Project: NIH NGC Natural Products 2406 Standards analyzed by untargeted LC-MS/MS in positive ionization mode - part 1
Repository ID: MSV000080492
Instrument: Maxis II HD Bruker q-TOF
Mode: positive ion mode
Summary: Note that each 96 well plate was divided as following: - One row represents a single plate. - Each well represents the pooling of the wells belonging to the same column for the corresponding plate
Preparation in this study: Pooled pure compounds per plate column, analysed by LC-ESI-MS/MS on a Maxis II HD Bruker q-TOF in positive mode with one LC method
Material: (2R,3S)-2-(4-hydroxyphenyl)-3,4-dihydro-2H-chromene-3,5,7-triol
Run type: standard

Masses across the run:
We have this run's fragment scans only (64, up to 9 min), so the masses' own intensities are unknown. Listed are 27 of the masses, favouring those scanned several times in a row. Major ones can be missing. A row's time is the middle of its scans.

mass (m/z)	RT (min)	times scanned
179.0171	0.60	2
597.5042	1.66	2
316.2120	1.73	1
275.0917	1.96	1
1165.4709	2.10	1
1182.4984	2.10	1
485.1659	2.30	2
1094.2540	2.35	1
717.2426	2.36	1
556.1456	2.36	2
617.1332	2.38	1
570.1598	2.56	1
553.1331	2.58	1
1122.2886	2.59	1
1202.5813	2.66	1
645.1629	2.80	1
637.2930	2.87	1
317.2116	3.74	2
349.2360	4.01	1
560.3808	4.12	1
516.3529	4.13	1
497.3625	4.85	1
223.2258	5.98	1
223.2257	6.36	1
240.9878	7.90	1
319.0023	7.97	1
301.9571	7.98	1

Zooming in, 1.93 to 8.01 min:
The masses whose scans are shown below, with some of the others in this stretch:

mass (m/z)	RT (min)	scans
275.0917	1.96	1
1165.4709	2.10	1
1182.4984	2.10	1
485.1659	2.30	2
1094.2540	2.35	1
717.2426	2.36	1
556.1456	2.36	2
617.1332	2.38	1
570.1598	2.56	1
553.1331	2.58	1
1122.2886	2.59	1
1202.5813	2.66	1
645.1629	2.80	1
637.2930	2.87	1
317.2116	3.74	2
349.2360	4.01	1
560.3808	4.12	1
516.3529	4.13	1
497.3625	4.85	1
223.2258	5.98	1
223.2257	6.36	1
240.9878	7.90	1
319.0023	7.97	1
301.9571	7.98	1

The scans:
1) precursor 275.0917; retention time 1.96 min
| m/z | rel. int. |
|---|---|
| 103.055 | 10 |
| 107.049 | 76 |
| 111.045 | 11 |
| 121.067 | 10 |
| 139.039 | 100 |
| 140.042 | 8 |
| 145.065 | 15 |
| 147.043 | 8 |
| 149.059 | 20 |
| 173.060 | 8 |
[M+H]+ of C15H14O5, probably Afzelechin, Oc1ccc(C2Oc3cc(O)cc(O)c3CC2O)cc1.
Candidates for C15H14O5 [M+H]+, with the chance of each:
- Afzelechin, Oc1ccc(C2Oc3cc(O)cc(O)c3CC2O)cc1, p=0.85
- not listed, p=0.15
Fragment ions:
- m/z 103.055 C8H7+
- m/z 107.049 C7H7O+ hydroxybenzyl
- m/z 111.045 C6H7O2+
- m/z 139.039 C7H7O3+
- m/z 145.065 C10H9O+
- m/z 147.043 C9H7O2+
- m/z 149.059 C9H9O2+
- m/z 173.060 C11H9O2+

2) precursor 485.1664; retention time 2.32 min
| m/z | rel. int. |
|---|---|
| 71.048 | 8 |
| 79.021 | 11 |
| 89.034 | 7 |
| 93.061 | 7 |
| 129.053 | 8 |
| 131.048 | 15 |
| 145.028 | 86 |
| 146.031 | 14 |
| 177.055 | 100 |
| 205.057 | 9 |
Ion formula probably C22H29O12+.
Fragment ions:
- m/z 71.048 C4H7O+
- m/z 129.053 C6H9O3+
- m/z 131.048 C9H7O+
- m/z 145.028 C9H5O2+
- m/z 177.055 C10H9O3+

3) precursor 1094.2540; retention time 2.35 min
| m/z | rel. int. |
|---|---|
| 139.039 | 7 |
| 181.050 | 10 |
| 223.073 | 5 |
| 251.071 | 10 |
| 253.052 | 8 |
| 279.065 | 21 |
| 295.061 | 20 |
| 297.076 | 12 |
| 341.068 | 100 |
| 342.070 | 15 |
C54H48NO24+; most likely C54H44O24 as [M+NH4]+. No structure assigned.
Candidates for C54H44O24 [M+NH4]+, with the chance of each:
- O=C(C=Cc1cc(O)c2c(c1)C(C(=O)OC(Cc1ccc(O)c3c1C(C(=O)OC(Cc1ccc(O)c(O)c1)C(=O)O)C(c1ccc(O)c(O)c1)O3)C(=O)O)C(c1ccc(O)c(O)c1)O2)OC(Cc1ccc(O)c(O)c1)C(=O)O, p=0.17
- O=C(C=Cc1ccc(O)c2c1C(C(=O)OC(Cc1ccc(O)c(O)c1)C(=O)O)C(c1ccc(O)c(O)c1)O2)OC(Cc1ccc(O)c2c1C(C(=O)OC(Cc1ccc(O)c(O)c1)C(=O)O)C(c1ccc(O)c(O)c1)O2)C(=O)O, p=0.15
- O=C(C=Cc1ccc(O)c2c1C(C(=O)OC(Cc1ccc(O)c3c1C(C(=O)OC(Cc1ccc(O)c(O)c1)C(=O)O)C(c1ccc(O)c(O)c1)O3)C(=O)O)C(c1ccc(O)c(O)c1)O2)OC(Cc1ccc(O)c(O)c1)C(=O)O (in silico), p=0.06
- O=C(C=Cc1ccc(O)c(O)c1)OC(Cc1ccc(O)c2c1C(C(=O)OC(Cc1ccc(O)c3c1C(C(=O)OC(Cc1ccc(O)c(O)c1)C(=O)O)C(c1ccc(O)c(O)c1)O3)C(=O)O)C(c1ccc(O)c(O)c1)O2)C(=O)O, p=0.03
- not listed, p=0.59
Fragment ions:
- m/z 139.039 C7H7O3+
- m/z 181.050 C9H9O4+
- m/z 251.071 C16H11O3+
- m/z 253.052 C15H9O4+
- m/z 279.065 C17H11O4+
- m/z 295.061 C17H11O5+
- m/z 297.076 C17H13O5+

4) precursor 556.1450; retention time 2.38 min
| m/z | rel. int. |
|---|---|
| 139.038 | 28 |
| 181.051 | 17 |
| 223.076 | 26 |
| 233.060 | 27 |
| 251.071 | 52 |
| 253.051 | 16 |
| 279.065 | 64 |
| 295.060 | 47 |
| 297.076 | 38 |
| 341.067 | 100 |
[M+NH4]+ of C27H22O12: Lithospermic acid, O=C(C=Cc1ccc(O)c2c1C(C(=O)O)C(c1ccc(O)c(O)c1)O2)OC(Cc1ccc(O)c(O)c1)C(=O)O, or an isomer much like it. Class: 2-arylbenzofuran flavonoids.
Candidates for C27H22O12 [M+NH4]+, with the chance of each:
- Lithospermic acid, O=C(C=Cc1ccc(O)c2c1C(C(=O)O)C(c1ccc(O)c(O)c1)O2)OC(Cc1ccc(O)c(O)c1)C(=O)O, p=0.21
- O=C(O)C=Cc1ccc(O)c(O)c1C(=Cc1ccc(O)c(O)c1)C(=O)OC(Cc1ccc(O)c(O)c1)C(=O)O, p=0.12
- O=C(O)C=Cc1ccc(O)c2c1C(C(=O)OC(Cc1ccc(O)c(O)c1)C(=O)O)C(c1ccc(O)c(O)c1)O2, p=0.08
- O=C(C=Cc1ccc(O)c2c1C(C(=O)O)C(c1ccc(O)c(O)c1)O2)OCC(C(=O)O)c1ccc(O)c(O)c1, p=0.05
- not listed, p=0.54
Fragment ions:
- m/z 139.038 C7H7O3+
- m/z 181.051 C9H9O4+
- m/z 223.076 C15H11O2+
- m/z 233.060 C16H9O2+
- m/z 251.071 C16H11O3+
- m/z 253.051 C15H9O4+
- m/z 279.065 C17H11O4+
- m/z 295.060 C17H11O5+
- m/z 297.076 C17H13O5+
- m/z 341.067 C18H13O7+

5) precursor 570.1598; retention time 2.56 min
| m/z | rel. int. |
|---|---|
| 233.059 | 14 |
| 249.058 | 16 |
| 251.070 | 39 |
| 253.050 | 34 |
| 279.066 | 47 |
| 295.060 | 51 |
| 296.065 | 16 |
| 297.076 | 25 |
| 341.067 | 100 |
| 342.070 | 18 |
C28H28NO12+; most likely C28H24O12 as [M+NH4]+. No structure assigned.
Fragment ions:
- m/z 233.059 C16H9O2+
- m/z 251.070 C16H11O3+
- m/z 253.050 C15H9O4+
- m/z 279.066 C17H11O4+
- m/z 295.060 C17H11O5+
- m/z 297.076 C17H13O5+
- m/z 341.067 C18H13O7+

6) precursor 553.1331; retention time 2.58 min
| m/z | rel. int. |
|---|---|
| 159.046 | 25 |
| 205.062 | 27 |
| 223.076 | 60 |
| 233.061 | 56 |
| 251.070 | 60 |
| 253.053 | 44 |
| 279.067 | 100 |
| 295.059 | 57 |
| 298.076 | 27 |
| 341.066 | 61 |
Appears at about the same time as scan 5, and together they fit one molecule, C28H24O12, as [M+NH4]+ there and [M+H]+ here. So this ion is probably C28H25O12+.
Fragment ions:
- m/z 205.062 C15H9O+
- m/z 223.076 C15H11O2+
- m/z 233.061 C16H9O2+
- m/z 251.070 C16H11O3+
- m/z 253.053 C8H13O9+
- m/z 279.067 C17H11O4+
- m/z 295.059 C17H11O5+
- m/z 341.066 C18H13O7+

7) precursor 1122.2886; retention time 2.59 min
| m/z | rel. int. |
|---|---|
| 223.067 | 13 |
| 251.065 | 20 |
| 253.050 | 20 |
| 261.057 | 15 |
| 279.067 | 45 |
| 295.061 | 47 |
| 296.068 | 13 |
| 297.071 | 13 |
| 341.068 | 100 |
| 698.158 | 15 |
Elutes with scan 5, and the two masses fit one molecule, C28H24O12, as [M+NH4]+ there and [2M+NH4]+ here. That would make the ion C56H52NO24+.
Fragment ions:
- m/z 253.050 C15H9O4+
- m/z 279.067 C17H11O4+
- m/z 295.061 C17H11O5+

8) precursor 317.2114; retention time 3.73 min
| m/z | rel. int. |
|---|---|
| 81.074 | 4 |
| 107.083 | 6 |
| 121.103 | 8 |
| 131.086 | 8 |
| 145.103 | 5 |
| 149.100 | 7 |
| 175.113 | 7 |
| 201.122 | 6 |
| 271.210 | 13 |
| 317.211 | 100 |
The ion is C20H29O3+.

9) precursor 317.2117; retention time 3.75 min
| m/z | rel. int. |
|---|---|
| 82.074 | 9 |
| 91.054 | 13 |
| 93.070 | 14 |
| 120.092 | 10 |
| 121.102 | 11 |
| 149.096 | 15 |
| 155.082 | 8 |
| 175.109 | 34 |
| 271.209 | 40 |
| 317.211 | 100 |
Ion formula probably C20H29O3+.

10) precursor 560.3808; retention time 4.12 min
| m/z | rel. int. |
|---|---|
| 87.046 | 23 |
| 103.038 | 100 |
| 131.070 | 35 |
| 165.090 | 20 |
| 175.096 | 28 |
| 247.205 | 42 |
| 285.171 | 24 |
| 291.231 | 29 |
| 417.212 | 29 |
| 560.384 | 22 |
[M+NH4]+ of C29H50O9; a weak lead is CCCCCCCCCc1ccc(OCCOCCOCCOCCOCCOCCOCC(=O)O)cc1 or something close to it.
Candidates for C29H50O9 [M+NH4]+, with the chance of each:
- CCCCCCCCCc1ccc(OCCOCCOCCOCCOCCOCCOCC(=O)O)cc1, p=0.26
- CCC(C)CCC(CC)c1ccc(OCCOCCOCCOCCOCCOCCOCC(=O)O)cc1, p=0.10
- CCCCCCC(C)(C)c1ccc(OCCOCCOCCOCCOCCOCCOCC(=O)O)cc1 (in silico), p=0.03
- not listed, p=0.61
Fragment ions:
- m/z 87.046 C4H7O2+
- m/z 103.038 C4H7O3+
- m/z 131.070 C6H11O3+
- m/z 165.090 C10H13O2+
- m/z 175.096 C8H15O4+
- m/z 247.205 C17H27O+
- m/z 285.171 C15H25O5+
- m/z 291.231 C19H31O2+
- m/z 417.212 C20H33O9+
- m/z 560.384 C29H54NO9+ precursor

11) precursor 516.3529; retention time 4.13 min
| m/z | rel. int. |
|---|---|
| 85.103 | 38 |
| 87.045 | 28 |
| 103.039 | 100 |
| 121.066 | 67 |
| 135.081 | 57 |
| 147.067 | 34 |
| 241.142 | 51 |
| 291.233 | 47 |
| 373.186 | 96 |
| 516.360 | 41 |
The ion is C27H50NO8+.
Fragment ions:
- m/z 87.045 C4H7O2+
- m/z 103.039 C4H7O3+
- m/z 121.066 C8H9O+
- m/z 135.081 C9H11O+
- m/z 147.067 C6H11O4+
- m/z 241.142 C13H21O4+
- m/z 291.233 C19H31O2+
- m/z 373.186 C18H29O8+

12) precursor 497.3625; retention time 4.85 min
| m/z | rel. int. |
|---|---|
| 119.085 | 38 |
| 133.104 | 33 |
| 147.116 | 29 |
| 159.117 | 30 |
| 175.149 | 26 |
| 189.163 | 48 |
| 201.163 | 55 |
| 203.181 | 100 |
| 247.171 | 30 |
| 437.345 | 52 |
The ion is C32H49O4+. Class: Prenol lipids.
Fragment ions:
- m/z 119.085 C9H11+
- m/z 147.116 C11H15+
- m/z 159.117 C12H15+
- m/z 175.149 C13H19+
- m/z 189.163 C14H21+
- m/z 201.163 C15H21+
- m/z 203.181 C15H23+
- m/z 247.171 C16H23O2+
- m/z 437.345 C30H45O2+ (C2H4O2 lost)

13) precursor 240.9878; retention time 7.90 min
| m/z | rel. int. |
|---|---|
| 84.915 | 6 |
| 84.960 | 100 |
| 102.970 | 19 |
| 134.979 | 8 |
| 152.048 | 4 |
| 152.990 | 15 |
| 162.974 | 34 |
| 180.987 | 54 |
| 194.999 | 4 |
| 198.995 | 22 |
Reads as inorganic or metal-containing ion.

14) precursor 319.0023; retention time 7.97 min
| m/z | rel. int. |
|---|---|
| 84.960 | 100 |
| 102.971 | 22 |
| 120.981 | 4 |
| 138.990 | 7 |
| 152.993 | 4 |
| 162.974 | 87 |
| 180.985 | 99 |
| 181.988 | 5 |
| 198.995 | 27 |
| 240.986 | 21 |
Reads as inorganic or metal-containing ion.

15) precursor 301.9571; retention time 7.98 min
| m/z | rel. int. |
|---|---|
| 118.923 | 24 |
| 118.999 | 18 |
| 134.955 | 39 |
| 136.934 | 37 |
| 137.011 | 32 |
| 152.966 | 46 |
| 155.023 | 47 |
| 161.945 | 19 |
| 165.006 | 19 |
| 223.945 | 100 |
Reads as inorganic or metal-containing ion.

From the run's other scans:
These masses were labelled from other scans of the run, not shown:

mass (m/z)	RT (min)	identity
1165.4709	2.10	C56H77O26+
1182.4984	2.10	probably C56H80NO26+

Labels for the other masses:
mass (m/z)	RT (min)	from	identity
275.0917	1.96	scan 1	likely Afzelechin, C15H14O5 [M+H]+
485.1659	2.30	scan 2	tentatively C22H29O12+
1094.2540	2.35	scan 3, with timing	probably [2M+NH4]+ of the molecule that gives 556.1456 (Lithospermic acid or an isomer)
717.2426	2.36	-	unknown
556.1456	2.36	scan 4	Lithospermic acid or an isomer, C27H22O12 [M+NH4]+
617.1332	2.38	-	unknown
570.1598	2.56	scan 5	probably C28H24O12 [M+NH4]+
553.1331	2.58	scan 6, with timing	probably [M+H]+ of the molecule that gives 570.1598 (C28H24O12)
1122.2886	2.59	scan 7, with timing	probably [2M+NH4]+ of the molecule that gives 570.1598 (C28H24O12)
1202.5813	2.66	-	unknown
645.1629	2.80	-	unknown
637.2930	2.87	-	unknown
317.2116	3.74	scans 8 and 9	probably C20H29O3+
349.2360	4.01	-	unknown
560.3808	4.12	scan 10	tentatively CCCCCCCCCc1ccc(OCCOCCOCCOCCOCCOCCOCC(=O)O)cc1 or an isomer, C29H50O9 [M+NH4]+, usually a lab contaminant
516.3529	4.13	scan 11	C27H50NO8+
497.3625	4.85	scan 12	C32H49O4+
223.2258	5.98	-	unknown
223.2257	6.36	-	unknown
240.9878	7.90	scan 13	probably an inorganic or metal-containing ion
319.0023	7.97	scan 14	probably an inorganic or metal-containing ion
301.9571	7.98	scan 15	probably an inorganic or metal-containing ion

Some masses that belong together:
- At 2.36 min, 2 masses probably come from one molecule, Lithospermic acid or an isomer (C27H22O12): 556.1456 [M+NH4]+ and 1094.2540 [2M+NH4]+.
- At 2.56 min, 3 masses probably come from one molecule, C28H24O12: 570.1598 [M+NH4]+, 553.1331 [M+H]+ and 1122.2886 [2M+NH4]+.